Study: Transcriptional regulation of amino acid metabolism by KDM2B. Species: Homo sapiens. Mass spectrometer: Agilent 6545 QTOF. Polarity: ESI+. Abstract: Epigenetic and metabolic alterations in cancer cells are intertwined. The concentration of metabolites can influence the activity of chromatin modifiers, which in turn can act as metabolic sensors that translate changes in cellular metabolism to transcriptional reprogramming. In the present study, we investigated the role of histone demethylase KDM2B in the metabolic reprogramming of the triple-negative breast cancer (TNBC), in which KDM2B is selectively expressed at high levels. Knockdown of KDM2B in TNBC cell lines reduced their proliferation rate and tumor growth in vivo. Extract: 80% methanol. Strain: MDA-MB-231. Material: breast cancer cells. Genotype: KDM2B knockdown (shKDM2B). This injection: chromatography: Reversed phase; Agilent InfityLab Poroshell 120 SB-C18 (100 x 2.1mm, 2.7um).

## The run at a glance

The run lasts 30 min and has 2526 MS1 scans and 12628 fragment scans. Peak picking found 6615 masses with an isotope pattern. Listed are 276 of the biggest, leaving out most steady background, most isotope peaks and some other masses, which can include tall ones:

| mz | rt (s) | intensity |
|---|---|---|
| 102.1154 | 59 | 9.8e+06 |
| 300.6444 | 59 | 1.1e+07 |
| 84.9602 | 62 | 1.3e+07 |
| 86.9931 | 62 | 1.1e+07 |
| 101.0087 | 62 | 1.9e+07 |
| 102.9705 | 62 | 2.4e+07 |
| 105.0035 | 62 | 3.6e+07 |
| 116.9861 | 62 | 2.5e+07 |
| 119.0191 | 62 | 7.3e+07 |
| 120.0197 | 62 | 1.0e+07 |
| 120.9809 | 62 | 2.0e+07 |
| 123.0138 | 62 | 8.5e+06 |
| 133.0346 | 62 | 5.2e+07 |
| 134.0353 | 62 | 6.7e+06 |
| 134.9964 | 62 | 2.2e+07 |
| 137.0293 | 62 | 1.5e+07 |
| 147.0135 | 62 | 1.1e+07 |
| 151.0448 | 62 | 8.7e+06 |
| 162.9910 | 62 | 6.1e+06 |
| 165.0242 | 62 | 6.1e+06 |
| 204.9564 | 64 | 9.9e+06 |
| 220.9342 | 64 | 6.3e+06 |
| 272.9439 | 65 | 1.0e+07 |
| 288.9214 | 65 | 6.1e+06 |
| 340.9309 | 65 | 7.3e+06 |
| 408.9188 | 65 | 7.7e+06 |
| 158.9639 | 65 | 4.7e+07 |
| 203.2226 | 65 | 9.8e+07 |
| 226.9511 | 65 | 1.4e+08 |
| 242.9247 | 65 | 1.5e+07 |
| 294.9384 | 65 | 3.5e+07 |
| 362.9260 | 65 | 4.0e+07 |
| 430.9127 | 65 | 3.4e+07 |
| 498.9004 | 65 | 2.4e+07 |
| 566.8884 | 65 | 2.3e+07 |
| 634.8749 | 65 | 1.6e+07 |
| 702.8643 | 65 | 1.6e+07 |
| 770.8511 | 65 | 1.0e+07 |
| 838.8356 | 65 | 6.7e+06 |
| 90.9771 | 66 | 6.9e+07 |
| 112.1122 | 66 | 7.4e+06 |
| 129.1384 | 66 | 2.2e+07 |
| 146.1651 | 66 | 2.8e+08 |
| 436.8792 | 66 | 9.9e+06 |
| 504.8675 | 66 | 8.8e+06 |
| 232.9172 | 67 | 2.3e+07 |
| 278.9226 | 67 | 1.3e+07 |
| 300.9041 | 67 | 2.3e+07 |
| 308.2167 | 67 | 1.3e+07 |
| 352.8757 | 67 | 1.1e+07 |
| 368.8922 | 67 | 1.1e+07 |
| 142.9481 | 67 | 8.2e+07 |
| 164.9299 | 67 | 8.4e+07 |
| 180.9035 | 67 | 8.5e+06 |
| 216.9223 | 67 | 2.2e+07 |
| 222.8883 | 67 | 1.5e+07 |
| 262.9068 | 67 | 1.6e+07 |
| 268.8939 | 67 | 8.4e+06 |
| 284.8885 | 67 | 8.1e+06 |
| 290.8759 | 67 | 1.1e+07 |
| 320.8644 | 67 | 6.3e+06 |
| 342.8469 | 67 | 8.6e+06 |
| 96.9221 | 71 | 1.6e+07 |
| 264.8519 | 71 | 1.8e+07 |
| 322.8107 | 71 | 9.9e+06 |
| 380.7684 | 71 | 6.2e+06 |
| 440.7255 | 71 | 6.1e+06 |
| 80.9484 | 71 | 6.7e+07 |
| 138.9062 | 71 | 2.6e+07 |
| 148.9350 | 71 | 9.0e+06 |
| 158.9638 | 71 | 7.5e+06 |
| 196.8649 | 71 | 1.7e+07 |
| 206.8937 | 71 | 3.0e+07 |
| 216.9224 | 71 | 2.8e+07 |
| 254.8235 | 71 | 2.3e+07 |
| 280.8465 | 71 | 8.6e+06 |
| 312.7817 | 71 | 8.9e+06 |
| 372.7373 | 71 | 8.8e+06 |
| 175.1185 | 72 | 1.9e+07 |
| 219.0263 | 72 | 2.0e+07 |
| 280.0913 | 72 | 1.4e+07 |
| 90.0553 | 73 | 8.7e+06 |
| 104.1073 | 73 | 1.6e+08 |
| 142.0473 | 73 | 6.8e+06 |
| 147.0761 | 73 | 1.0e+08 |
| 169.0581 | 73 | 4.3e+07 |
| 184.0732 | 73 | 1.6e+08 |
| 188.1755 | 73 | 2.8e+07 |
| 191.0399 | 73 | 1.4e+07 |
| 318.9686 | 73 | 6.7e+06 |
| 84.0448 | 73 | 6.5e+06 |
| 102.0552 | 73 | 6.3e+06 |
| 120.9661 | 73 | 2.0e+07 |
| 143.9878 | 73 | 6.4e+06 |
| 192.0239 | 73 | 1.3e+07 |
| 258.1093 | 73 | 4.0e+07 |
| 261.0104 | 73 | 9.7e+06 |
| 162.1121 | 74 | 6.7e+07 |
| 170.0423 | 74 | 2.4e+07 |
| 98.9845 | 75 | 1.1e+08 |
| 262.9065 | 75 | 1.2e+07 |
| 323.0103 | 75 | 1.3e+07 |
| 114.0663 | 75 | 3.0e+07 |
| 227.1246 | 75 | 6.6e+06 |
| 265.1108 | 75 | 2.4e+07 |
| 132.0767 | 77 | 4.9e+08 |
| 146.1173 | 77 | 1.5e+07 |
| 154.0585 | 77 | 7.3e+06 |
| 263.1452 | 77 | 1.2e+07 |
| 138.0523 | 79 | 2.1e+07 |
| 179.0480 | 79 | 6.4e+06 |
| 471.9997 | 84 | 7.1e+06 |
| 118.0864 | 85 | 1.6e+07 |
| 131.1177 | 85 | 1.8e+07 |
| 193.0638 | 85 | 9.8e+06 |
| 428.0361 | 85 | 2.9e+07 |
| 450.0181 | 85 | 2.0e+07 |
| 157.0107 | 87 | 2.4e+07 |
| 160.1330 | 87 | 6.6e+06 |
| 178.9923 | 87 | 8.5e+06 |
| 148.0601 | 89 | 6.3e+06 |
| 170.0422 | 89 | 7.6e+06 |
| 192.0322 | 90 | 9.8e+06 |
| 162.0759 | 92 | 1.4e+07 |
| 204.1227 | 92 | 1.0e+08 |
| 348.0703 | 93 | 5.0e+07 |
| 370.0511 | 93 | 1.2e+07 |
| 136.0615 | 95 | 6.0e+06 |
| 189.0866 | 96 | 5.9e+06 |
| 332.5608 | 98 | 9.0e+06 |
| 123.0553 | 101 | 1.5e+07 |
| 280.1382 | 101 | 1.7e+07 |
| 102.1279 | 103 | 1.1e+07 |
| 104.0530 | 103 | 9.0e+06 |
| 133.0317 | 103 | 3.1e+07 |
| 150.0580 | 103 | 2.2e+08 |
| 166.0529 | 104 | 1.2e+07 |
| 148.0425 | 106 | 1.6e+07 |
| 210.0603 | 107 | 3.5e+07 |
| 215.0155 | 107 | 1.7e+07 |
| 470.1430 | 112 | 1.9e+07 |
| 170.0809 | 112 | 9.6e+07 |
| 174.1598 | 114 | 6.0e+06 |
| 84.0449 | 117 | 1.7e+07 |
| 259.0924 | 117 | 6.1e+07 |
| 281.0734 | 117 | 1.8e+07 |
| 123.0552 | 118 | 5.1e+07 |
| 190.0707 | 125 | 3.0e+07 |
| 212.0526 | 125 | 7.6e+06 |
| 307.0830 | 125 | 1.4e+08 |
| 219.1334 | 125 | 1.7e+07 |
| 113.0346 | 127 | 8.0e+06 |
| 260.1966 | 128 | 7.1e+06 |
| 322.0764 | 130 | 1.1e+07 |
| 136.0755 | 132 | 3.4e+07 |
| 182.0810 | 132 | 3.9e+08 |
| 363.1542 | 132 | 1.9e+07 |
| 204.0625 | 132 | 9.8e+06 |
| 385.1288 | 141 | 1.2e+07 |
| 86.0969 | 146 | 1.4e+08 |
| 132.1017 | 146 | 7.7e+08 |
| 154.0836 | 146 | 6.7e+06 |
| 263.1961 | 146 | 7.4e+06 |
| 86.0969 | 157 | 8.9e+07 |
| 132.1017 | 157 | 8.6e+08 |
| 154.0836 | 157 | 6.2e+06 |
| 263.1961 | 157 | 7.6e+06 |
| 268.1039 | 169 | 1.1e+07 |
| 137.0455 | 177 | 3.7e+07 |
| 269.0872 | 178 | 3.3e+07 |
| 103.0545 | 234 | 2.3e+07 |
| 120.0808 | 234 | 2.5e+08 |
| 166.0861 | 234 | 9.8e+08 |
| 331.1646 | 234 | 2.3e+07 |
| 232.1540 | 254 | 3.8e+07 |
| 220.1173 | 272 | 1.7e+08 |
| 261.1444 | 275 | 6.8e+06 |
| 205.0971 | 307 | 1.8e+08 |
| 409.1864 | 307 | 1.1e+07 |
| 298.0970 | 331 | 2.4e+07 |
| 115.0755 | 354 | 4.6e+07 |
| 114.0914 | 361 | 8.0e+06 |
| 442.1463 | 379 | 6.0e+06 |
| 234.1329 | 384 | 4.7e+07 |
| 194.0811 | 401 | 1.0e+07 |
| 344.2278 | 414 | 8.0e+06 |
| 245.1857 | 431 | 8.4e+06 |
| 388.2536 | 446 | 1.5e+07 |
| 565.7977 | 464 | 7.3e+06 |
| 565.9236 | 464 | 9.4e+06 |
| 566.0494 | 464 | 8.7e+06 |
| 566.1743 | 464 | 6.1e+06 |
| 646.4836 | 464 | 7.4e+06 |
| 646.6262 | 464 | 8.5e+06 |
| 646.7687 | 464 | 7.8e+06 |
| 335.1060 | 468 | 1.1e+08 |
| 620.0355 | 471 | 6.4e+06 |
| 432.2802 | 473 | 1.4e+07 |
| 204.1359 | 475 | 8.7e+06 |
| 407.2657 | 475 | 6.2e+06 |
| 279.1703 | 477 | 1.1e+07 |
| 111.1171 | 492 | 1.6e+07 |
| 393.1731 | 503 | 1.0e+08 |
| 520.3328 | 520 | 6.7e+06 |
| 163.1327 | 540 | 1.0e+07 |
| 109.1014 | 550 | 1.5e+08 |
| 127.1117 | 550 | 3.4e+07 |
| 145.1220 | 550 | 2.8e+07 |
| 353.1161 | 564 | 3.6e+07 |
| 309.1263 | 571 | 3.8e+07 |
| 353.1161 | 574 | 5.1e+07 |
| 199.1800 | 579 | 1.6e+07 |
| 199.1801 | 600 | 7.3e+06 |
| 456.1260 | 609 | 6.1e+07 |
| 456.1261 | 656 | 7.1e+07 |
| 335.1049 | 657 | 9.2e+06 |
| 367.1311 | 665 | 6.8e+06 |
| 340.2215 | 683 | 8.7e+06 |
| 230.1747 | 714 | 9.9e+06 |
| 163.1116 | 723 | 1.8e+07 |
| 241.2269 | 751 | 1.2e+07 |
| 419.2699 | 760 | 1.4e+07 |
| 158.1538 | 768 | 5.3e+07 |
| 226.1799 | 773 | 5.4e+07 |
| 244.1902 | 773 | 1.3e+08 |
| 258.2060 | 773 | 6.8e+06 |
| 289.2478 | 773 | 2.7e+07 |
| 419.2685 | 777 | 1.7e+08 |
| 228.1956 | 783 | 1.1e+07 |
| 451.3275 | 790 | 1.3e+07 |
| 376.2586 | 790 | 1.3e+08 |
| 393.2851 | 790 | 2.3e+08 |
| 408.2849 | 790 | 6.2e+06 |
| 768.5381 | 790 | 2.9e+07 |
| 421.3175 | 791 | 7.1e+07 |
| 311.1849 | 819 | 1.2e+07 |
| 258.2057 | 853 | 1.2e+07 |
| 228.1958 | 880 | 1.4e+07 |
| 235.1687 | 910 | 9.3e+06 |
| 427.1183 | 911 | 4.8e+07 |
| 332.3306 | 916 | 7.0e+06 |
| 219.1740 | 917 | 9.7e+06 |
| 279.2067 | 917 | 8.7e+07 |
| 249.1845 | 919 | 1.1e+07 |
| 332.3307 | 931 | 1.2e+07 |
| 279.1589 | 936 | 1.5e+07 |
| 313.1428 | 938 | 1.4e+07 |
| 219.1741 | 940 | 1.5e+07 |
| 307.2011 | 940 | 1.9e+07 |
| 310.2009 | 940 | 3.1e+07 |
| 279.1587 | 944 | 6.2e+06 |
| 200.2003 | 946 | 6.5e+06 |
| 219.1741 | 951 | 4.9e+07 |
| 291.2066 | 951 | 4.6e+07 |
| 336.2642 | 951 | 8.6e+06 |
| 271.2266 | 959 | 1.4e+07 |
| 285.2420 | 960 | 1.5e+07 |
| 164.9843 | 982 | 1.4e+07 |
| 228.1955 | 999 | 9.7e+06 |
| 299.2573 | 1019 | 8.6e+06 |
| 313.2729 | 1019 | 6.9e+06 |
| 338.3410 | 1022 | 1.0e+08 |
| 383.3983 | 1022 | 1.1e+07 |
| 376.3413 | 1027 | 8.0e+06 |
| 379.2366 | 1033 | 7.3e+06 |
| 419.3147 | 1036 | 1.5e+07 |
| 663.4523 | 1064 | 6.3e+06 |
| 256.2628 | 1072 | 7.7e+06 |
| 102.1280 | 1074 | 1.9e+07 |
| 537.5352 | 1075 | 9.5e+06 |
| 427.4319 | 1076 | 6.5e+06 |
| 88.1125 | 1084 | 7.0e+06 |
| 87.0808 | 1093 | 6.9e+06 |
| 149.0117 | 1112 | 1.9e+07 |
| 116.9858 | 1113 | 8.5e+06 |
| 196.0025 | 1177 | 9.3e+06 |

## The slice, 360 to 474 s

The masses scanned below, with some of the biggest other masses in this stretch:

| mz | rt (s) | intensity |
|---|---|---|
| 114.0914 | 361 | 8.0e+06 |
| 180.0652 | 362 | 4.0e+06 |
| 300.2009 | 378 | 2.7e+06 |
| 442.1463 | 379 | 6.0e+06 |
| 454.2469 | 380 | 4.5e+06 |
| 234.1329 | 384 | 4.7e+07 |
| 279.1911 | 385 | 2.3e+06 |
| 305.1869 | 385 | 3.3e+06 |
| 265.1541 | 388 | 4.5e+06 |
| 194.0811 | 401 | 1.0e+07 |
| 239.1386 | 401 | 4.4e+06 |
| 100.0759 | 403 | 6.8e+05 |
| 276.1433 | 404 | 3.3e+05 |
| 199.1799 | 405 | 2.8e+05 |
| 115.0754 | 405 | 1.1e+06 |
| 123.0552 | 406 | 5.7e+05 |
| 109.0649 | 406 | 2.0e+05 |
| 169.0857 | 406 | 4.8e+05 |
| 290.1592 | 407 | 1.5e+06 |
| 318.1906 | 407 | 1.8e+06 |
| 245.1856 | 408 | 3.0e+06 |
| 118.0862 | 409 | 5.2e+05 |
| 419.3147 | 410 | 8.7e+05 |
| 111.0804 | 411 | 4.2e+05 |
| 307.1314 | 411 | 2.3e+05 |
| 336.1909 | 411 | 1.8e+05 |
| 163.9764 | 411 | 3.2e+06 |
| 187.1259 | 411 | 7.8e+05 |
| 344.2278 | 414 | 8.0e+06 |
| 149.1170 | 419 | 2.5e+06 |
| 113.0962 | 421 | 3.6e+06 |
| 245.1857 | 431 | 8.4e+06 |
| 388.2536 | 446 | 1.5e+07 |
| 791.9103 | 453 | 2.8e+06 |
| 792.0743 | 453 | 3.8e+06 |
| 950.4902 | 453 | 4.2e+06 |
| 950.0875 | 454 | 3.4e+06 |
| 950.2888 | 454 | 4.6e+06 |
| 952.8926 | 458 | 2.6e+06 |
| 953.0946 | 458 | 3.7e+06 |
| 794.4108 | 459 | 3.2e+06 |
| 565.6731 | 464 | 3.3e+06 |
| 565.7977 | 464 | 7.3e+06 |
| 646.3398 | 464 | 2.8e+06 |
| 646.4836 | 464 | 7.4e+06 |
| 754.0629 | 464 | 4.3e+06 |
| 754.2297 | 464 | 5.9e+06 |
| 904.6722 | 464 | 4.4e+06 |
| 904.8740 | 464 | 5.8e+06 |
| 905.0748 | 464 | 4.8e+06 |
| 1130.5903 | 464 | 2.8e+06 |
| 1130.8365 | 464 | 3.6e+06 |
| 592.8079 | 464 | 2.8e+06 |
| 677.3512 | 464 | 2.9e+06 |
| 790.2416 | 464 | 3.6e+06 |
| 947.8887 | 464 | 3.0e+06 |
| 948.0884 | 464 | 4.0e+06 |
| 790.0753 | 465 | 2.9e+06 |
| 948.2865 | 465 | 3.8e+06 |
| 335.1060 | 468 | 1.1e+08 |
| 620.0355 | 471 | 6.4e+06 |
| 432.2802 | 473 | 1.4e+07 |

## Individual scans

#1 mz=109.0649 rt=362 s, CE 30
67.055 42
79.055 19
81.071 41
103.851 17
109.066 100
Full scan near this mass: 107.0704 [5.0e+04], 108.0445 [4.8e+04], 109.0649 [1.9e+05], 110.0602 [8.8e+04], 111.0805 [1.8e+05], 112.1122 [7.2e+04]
The ion is C7H9O+. Estimated probability 1.00.
Peaks:
109.066: precursor
81.071: C6H9+ (loss of CO)
79.055: C6H7+ (loss of CH2O)
67.055: C5H7+ (loss of C2H2O)

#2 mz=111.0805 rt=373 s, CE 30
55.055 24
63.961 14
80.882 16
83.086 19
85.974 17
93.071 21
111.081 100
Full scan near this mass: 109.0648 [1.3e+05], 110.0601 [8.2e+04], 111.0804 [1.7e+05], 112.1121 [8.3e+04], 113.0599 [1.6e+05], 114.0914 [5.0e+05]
Tentative composition C7H11O+. Estimated probability 0.82.
Peaks:
111.081: precursor
93.071: C7H9+ (loss of H2O)
83.086: C6H11+ (loss of CO)
55.055: C4H7+ (loss of C3H4O)
Candidates for C7H10O [M+H]+, with the chance of each:
2,4-dimethylcyclopent-2-en-1-one, CC1=CC(C)CC1=O (14%)
2,3-dimethylcyclopent-3-en-1-one, CC1=CCC(=O)C1C (6%)
2,4-dimethylcyclopent-3-en-1-one, CC1=CC(C)C(=O)C1 (5%)
not listed (75%)

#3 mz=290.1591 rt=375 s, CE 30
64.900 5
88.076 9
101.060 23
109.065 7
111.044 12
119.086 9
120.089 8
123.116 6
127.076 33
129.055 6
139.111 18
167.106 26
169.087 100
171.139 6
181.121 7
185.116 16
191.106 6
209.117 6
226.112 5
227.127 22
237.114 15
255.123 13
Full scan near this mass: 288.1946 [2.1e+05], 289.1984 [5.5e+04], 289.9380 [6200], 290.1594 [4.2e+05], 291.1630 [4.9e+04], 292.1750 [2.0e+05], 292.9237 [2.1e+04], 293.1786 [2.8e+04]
Likely formula C13H20O6 ([M+NH4]+, ion C13H24NO6+). Estimated probability 0.90.
Peaks:
255.123: C13H19O5+ (loss of H2O + NH3)
237.114: C13H17O4+ (loss of 2 H2O + NH3)
209.117: C12H17O3+
171.139: C10H19O2+
169.087: C9H13O3+
129.055: C6H9O3+
127.076: C7H11O2+
123.116: C9H15+
119.086: C9H11+
111.044: C6H7O2+
109.065: C7H9O+
101.060: C5H9O2+
Candidates for C13H20O6 [M+NH4]+, with the chance of each:
6,8-dioxotridecanedioic acid, O=C(O)CCCCC(=O)CC(=O)CCCCC(=O)O (5%)
CCC1CC(=O)OC(C)CC(=O)OC(C)CC(=O)O1 (3%)
CC(C)(CC(=O)CC(=O)CC(C)(C)C(=O)O)C(=O)O (in silico) (3%)
not listed (89%)

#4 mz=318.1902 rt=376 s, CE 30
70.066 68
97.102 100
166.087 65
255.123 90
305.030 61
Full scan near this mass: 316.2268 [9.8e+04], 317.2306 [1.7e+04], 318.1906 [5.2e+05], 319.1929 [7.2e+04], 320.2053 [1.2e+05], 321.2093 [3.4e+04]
Tentative composition C15H28NO6+. Estimated probability 0.89.
Peaks:
255.123: C13H19O5+
166.087: C9H12NO2+
97.102: C7H13+
70.066: C4H8N+

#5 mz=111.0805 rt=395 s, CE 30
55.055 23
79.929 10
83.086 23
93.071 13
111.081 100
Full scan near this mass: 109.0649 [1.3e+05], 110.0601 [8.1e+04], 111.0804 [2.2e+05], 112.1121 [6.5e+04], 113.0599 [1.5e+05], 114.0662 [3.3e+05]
The ion is C7H11O+. Estimated probability 0.90.
Peaks:
111.081: precursor
93.071: C7H9+ (loss of H2O)
83.086: C6H11+ (loss of CO)
55.055: C4H7+ (loss of C3H4O)
Candidates for C7H10O [M+H]+, with the chance of each:
1-(3,3-dimethylcyclopropen-1-yl)ethanone, CC(=O)C1=CC1(C)C (13%)
2-ethenyl-3-methylbut-2-enal, C=CC(C=O)=C(C)C (5%)
5-methylhex-3-yn-2-one, CC(=O)C#CC(C)C (4%)
not listed (78%)

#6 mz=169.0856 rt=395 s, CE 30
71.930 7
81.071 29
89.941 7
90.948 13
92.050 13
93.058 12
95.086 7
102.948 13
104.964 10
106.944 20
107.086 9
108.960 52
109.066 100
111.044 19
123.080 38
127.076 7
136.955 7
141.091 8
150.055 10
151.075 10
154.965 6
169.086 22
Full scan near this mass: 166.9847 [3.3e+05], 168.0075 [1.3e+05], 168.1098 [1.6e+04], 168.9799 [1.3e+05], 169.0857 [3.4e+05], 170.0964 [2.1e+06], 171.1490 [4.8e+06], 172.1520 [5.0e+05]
The ion is C9H13O3+. Estimated probability 0.99.
Peaks:
169.086: precursor
141.091: C8H13O2+ (loss of CO)
127.076: C7H11O2+ (loss of C2H2O)
123.080: C8H11O+ (loss of CH2O2)
111.044: C6H7O2+ (loss of C3H6O)
109.066: C7H9O+ (loss of C2H4O2)
107.086: C8H11+ (loss of CH2O3)
95.086: C7H11+ (loss of C2H2O3)
81.071: C6H9+ (loss of C3H4O3)

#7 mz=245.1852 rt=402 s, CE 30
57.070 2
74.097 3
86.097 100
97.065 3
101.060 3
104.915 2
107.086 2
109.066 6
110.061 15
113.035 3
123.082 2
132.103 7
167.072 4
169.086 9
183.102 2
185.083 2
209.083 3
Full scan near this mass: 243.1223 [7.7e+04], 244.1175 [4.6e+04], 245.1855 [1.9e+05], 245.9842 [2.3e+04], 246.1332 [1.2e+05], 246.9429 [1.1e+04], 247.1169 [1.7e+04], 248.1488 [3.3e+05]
Likely formula C12H24N2O3 ([M+H]+, ion C12H25N2O3+). Estimated probability 0.94. Likely class: Carboxylic acids and derivatives.
Peaks:
132.103: C6H14NO2+
110.061: C6H8NO+
109.066: C7H9O+
86.097: C5H12N+
Candidates for C12H24N2O3 [M+H]+, with the chance of each:
Isoleucylisoleucine, CCC(C)C(N)C(=O)NC(C(=O)O)C(C)CC (6%)
Leucylleucine, CC(C)CC(N)C(=O)NC(CC(C)C)C(=O)O (5%)
H-Leu-Ile-OH, CCC(C)C(NC(=O)C(N)CC(C)C)C(=O)O (5%)
H-Ile-Leu-OH, CCC(C)C(N)C(=O)NC(CC(C)C)C(=O)O (4%)
not listed (80%)

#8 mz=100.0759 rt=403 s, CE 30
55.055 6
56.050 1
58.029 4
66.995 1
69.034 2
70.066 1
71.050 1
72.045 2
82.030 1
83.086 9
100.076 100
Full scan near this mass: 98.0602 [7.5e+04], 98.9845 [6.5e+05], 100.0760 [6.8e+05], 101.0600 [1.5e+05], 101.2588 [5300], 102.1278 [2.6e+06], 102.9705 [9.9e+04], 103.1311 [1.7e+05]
Tentative composition C5H10NO+. May be an in-source fragment. Estimated probability 0.85.
Peaks:
100.076: precursor
72.045: C3H6NO+ (loss of C2H4)
71.050: C4H7O+ (loss of CH3N)
70.066: C4H8N+ (loss of CH2O)
69.034: C4H5O+ (loss of CH5N)
58.029: C2H4NO+ (loss of C3H6)
56.050: C3H6N+ (loss of C2H4O)
55.055: C4H7+ (loss of CH3NO)

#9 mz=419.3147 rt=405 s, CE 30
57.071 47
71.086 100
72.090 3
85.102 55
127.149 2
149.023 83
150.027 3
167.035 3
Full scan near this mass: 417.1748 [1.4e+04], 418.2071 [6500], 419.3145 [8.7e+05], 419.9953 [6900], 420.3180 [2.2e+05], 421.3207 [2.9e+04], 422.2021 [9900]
By mass alone: 85.102 C6H13+, 71.086 C5H11+. No formula scored well. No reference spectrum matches.

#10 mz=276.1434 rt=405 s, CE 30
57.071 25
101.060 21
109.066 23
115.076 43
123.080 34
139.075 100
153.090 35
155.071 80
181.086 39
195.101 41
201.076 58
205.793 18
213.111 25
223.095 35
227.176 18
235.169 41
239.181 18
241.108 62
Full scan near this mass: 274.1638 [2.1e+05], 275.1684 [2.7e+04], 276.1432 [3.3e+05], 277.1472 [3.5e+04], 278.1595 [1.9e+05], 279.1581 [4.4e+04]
Likely formula C12H18O6 ([M+NH4]+, ion C12H22NO6+). Estimated probability 0.97.
Peaks:
241.108: C12H17O5+ (loss of H2O + NH3)
201.076: C9H13O5+ (loss of C3H9NO)
195.101: C11H15O3+
181.086: C10H13O3+
155.071: C8H11O3+
139.075: C8H11O2+
123.080: C8H11O+
115.076: C6H11O2+
109.066: C7H9O+
101.060: C5H9O2+
57.071: C4H9+

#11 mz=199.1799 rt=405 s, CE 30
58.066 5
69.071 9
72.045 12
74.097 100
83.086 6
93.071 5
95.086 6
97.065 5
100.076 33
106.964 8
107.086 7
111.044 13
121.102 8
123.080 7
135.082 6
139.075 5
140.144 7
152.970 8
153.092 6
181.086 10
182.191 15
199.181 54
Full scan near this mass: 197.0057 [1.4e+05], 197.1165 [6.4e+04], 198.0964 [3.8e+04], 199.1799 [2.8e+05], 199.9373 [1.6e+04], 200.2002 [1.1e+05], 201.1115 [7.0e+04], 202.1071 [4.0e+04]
Likely formula C11H22N2O ([M+H]+, ion C11H23N2O+). Estimated probability 0.88. Likely class: Organic carbonic acids and derivatives.
Peaks:
199.181: precursor
140.144: C9H18N+ (loss of C2H5NO)
121.102: C9H13+
107.086: C8H11+
100.076: C5H10NO+ (loss of C6H13N)
97.065: C6H9O+
95.086: C7H11+
93.071: C7H9+
83.086: C6H11+
74.097: C4H12N+
72.045: C3H6NO+
69.071: C5H9+
58.066: C3H8N+
Candidates for C11H22N2O [M+H]+, with the chance of each:
3-cyclohexyl-1,1-diethylurea, CCN(CC)C(=O)NC1CCCCC1 (42%)
3-(cyclopentylmethyl)-1,1-diethylurea, CCN(CC)C(=O)NCC1CCCC1 (6%)
not listed (52%)

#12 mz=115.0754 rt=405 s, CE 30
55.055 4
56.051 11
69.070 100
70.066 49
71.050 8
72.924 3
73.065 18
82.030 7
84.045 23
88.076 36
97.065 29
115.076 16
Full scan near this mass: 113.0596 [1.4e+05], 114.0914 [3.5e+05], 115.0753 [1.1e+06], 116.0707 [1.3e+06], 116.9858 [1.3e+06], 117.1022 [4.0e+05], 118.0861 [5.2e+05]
Losses from the precursor: H2O to 97.065, C2H2O to 73.065, CH2O2 to 69.070. By mass alone: 97.065 C6H9O+, 84.045 C4H6NO+, 73.065 C4H9O+, 71.050 C4H7O+, 69.070 C5H9+. No formula scored well. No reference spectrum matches.

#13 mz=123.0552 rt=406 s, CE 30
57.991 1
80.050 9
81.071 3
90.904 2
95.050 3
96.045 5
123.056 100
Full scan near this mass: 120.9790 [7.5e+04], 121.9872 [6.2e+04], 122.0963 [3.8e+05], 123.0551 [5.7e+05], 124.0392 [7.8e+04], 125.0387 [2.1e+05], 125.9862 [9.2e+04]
[M+H]+ of C6H6N2O; probably Nicotinamide, NC(=O)c1cccnc1 or a near isomer. Estimated probability 0.72. Likely class: Pyridines and derivatives.
Peaks:
123.056: precursor
96.045: C5H6NO+ (loss of HCN)
80.050: C5H6N+ (loss of HNCO)
Candidates for C6H6N2O [M+H]+, with the chance of each:
Nicotinamide, NC(=O)c1cccnc1 (44%)
Isonicotinamide, NC(=O)c1ccncc1 (5%)
not listed (51%)

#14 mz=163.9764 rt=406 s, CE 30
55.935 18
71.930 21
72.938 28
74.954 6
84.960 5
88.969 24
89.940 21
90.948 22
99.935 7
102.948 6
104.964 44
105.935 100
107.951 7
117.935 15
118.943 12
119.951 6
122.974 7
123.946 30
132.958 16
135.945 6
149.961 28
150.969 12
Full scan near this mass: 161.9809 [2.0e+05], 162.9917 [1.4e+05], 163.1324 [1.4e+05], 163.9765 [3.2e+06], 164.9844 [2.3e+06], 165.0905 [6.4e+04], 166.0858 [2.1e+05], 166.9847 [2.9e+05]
Likely inorganic or metal-containing ion. Estimated probability 0.80.

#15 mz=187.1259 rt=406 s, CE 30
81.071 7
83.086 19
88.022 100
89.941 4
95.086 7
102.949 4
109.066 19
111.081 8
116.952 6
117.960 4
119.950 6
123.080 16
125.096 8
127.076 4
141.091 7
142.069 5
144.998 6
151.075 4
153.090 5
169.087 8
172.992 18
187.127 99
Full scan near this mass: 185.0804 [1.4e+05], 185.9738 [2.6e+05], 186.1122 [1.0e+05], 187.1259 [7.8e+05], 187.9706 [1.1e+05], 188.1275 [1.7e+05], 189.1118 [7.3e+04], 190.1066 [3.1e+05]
Likely formula C9H18N2S ([M+H]+, ion C9H19N2S+). Estimated probability 0.73.
Peaks:
187.127: precursor
142.069: C7H12NS+ (loss of C2H7N)
95.086: C7H11+ (loss of C2H8N2S)
88.022: C3H6NS+ (loss of C6H13N)
83.086: C6H11+
81.071: C6H9+
Candidates for C9H18N2S [M+H]+, with the chance of each:
3-cyclohexyl-1,1-dimethylthiourea, CN(C)C(=S)NC1CCCCC1 (45%)
not listed (55%)

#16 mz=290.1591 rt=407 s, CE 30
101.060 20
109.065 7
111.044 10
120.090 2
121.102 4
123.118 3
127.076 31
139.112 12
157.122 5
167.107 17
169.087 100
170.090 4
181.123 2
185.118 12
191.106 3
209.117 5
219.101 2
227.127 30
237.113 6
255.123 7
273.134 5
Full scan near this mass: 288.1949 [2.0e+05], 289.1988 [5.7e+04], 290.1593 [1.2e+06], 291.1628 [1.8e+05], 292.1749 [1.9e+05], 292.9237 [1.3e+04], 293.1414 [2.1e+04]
Likely formula C13H20O6 ([M+NH4]+, ion C13H24NO6+). Estimated probability 0.92.
Peaks:
273.134: C13H21O6+ (loss of NH3)
255.123: C13H19O5+ (loss of H2O + NH3)
237.113: C13H17O4+ (loss of 2 H2O + NH3)
185.118: C10H17O3+
169.087: C9H13O3+
167.107: C10H15O2+
139.112: C9H15O+
127.076: C7H11O2+
111.044: C6H7O2+
109.065: C7H9O+
101.060: C5H9O2+
Candidates for C13H20O6 [M+NH4]+, with the chance of each:
6,8-dioxotridecanedioic acid, O=C(O)CCCCC(=O)CC(=O)CCCCC(=O)O (5%)
CCC1CC(=O)OC(C)CC(=O)OC(C)CC(=O)O1 (3%)
CC(C)(CC(=O)CC(=O)CC(C)(C)C(=O)O)C(=O)O (in silico) (3%)
not listed (89%)

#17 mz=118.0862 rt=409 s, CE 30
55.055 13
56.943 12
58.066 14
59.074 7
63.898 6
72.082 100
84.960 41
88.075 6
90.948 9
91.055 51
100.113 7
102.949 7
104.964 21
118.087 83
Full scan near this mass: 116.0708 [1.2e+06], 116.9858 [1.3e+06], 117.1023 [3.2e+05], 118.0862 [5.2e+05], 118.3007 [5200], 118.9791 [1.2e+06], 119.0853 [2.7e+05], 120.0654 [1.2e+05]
The ion is C5H12NO2+. Estimated probability 1.00. Likely class: Carboxylic acids and derivatives.
Peaks:
118.087: precursor
88.075: C4H10NO+ (loss of CH2O)
72.082: C4H10N+ (loss of CH2O2)
58.066: C3H8N+ (loss of C2H4O2)
55.055: C4H7+ (loss of CH5NO2)

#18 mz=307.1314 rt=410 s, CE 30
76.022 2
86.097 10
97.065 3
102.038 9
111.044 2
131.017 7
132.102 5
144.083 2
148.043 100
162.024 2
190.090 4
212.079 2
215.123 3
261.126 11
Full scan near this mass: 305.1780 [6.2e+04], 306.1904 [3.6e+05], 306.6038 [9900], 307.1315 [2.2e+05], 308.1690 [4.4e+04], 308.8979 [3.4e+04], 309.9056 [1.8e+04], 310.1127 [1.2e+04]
Likely formula C12H22N2O5S ([M+H]+, ion C12H23N2O5S+). Estimated probability 0.99. Likely class: Carboxylic acids and derivatives.
Peaks:
190.090: C8H16NO2S+
148.043: C5H10NO2S+
132.102: C6H14NO2+
131.017: C5H7O2S+
102.038: C4H8NS+
86.097: C5H12N+

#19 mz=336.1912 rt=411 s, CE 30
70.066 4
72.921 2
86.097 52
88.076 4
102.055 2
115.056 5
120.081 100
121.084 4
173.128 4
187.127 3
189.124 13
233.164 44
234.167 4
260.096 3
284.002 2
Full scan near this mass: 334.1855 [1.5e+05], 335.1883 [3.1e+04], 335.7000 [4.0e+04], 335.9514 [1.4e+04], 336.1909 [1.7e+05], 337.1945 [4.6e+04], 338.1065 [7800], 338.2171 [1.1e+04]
Tentatively Phe-Leu-Gly, CC(C)CC(NC(=O)C(N)Cc1ccccc1)C(=O)NCC(=O)O or a related isomer (C17H25N3O4, [M+H]+). Estimated probability 0.52.
Peaks:
189.124: C8H17N2O3+
173.128: C8H17N2O2+
120.081: C8H10N+
88.076: C4H10NO+
86.097: C5H12N+
70.066: C4H8N+

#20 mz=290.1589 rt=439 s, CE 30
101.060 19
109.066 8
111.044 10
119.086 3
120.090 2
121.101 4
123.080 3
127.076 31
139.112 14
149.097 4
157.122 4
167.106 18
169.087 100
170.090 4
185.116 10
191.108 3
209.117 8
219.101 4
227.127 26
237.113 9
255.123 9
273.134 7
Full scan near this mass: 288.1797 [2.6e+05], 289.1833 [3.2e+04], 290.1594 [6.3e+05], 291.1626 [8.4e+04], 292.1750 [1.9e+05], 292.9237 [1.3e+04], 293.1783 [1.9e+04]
Likely formula C13H20O6 ([M+NH4]+, ion C13H24NO6+). Estimated probability 0.92.
Peaks:
273.134: C13H21O6+ (loss of NH3)
255.123: C13H19O5+ (loss of H2O + NH3)
237.113: C13H17O4+ (loss of 2 H2O + NH3)
209.117: C12H17O3+
169.087: C9H13O3+
167.106: C10H15O2+
139.112: C9H15O+
127.076: C7H11O2+
121.101: C9H13+
111.044: C6H7O2+
109.066: C7H9O+
101.060: C5H9O2+
Candidates for C13H20O6 [M+NH4]+, with the chance of each:
6,8-dioxotridecanedioic acid, O=C(O)CCCCC(=O)CC(=O)CCCCC(=O)O (5%)
CCC1CC(=O)OC(C)CC(=O)OC(C)CC(=O)O1 (3%)
CC(C)(CC(=O)CC(=O)CC(C)(C)C(=O)O)C(=O)O (in silico) (3%)
not listed (89%)

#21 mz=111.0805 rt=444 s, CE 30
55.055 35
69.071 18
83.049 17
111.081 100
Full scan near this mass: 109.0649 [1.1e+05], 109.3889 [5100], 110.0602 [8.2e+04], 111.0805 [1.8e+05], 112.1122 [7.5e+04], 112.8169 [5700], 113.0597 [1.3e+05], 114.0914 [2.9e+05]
Likely formula C7H10O ([M+H]+, ion C7H11O+). Estimated probability 0.90.
Peaks:
111.081: precursor
83.049: C5H7O+ (loss of C2H4)
69.071: C5H9+ (loss of C2H2O)
55.055: C4H7+ (loss of C3H4O)

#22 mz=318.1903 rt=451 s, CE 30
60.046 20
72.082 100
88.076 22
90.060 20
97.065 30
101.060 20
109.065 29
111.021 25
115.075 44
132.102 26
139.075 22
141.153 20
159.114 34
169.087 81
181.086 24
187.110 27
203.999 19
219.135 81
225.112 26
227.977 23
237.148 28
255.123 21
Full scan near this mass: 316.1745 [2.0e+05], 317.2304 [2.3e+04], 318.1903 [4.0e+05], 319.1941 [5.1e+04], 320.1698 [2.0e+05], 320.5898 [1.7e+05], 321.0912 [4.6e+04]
Tentative composition C15H28NO6+. A better scan would help confirm this. Estimated probability 0.80.
Peaks:
255.123: C13H19O5+
225.112: C12H17O4+
169.087: C9H13O3+
139.075: C8H11O2+
132.102: C6H14NO2+
115.075: C6H11O2+
109.065: C7H9O+
101.060: C5H9O2+
97.065: C6H9O+
88.076: C4H10NO+
72.082: C4H10N+
60.046: C2H6NO+

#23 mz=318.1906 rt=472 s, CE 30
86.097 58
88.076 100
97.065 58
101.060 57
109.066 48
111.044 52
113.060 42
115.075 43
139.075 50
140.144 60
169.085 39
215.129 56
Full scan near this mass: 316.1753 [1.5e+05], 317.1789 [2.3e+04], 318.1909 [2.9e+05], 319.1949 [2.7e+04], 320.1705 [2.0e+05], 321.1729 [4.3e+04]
Tentative composition C15H28NO6+. A better scan would help confirm this. Estimated probability 0.78.
Peaks:
215.129: C11H19O4+
140.144: C9H18N+
139.075: C8H11O2+
115.075: C6H11O2+
113.060: C6H9O2+
111.044: C6H7O2+
109.066: C7H9O+
101.060: C5H9O2+
97.065: C6H9O+
88.076: C4H10NO+
86.097: C5H12N+

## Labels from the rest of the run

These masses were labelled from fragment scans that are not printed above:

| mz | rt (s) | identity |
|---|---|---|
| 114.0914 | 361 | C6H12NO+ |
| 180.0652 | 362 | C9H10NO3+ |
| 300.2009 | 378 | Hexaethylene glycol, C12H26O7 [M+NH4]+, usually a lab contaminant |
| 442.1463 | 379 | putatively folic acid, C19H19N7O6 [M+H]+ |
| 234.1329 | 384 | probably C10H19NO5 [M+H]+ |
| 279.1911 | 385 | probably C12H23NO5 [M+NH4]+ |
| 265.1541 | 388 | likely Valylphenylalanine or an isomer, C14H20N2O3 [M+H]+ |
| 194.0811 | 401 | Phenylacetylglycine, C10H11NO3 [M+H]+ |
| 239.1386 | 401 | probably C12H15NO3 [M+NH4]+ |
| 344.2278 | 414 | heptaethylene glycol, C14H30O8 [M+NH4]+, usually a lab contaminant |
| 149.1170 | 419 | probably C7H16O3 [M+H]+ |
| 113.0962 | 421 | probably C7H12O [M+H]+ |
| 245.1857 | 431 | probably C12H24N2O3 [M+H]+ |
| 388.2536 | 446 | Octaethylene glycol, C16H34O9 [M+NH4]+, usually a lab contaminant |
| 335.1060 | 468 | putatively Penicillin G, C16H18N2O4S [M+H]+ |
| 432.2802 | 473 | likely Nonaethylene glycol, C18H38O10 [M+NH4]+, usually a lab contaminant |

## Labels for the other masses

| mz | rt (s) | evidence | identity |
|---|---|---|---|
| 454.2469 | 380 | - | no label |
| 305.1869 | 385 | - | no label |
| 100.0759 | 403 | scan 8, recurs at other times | tentatively C5H10NO+ (perhaps background, or a peak's tail) |
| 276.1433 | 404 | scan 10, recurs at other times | probably C12H18O6 [M+NH4]+ (perhaps background, or a peak's tail) |
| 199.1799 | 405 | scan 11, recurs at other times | probably C11H22N2O [M+H]+ (perhaps background, or a peak's tail) |
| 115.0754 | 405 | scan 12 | no label |
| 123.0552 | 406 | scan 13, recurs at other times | likely Nicotinamide or an isomer, C6H6N2O [M+H]+ (perhaps background, or a peak's tail) |
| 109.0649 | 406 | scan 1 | C7H9O+ |
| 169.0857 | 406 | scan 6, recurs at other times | C9H13O3+ (perhaps background, or a peak's tail) |
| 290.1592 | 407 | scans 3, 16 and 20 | probably C13H20O6 [M+NH4]+ |
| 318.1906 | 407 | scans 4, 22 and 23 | tentatively C15H28NO6+ |
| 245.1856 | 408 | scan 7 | probably C12H24N2O3 [M+H]+ |
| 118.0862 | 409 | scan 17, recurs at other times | C5H12NO2+ (perhaps background, or a peak's tail) |
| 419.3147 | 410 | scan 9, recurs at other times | no label (perhaps background, or a peak's tail) |
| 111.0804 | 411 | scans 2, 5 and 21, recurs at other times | probably C7H10O [M+H]+ (perhaps background, or a peak's tail) |
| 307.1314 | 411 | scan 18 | probably C12H22N2O5S [M+H]+ |
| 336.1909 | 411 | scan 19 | tentatively Phe-Leu-Gly or an isomer, C17H25N3O4 [M+H]+ |
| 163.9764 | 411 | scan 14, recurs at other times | probably an inorganic or metal-containing ion (perhaps background, or a peak's tail) |
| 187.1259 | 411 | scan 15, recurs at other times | probably C9H18N2S [M+H]+ (perhaps background, or a peak's tail) |
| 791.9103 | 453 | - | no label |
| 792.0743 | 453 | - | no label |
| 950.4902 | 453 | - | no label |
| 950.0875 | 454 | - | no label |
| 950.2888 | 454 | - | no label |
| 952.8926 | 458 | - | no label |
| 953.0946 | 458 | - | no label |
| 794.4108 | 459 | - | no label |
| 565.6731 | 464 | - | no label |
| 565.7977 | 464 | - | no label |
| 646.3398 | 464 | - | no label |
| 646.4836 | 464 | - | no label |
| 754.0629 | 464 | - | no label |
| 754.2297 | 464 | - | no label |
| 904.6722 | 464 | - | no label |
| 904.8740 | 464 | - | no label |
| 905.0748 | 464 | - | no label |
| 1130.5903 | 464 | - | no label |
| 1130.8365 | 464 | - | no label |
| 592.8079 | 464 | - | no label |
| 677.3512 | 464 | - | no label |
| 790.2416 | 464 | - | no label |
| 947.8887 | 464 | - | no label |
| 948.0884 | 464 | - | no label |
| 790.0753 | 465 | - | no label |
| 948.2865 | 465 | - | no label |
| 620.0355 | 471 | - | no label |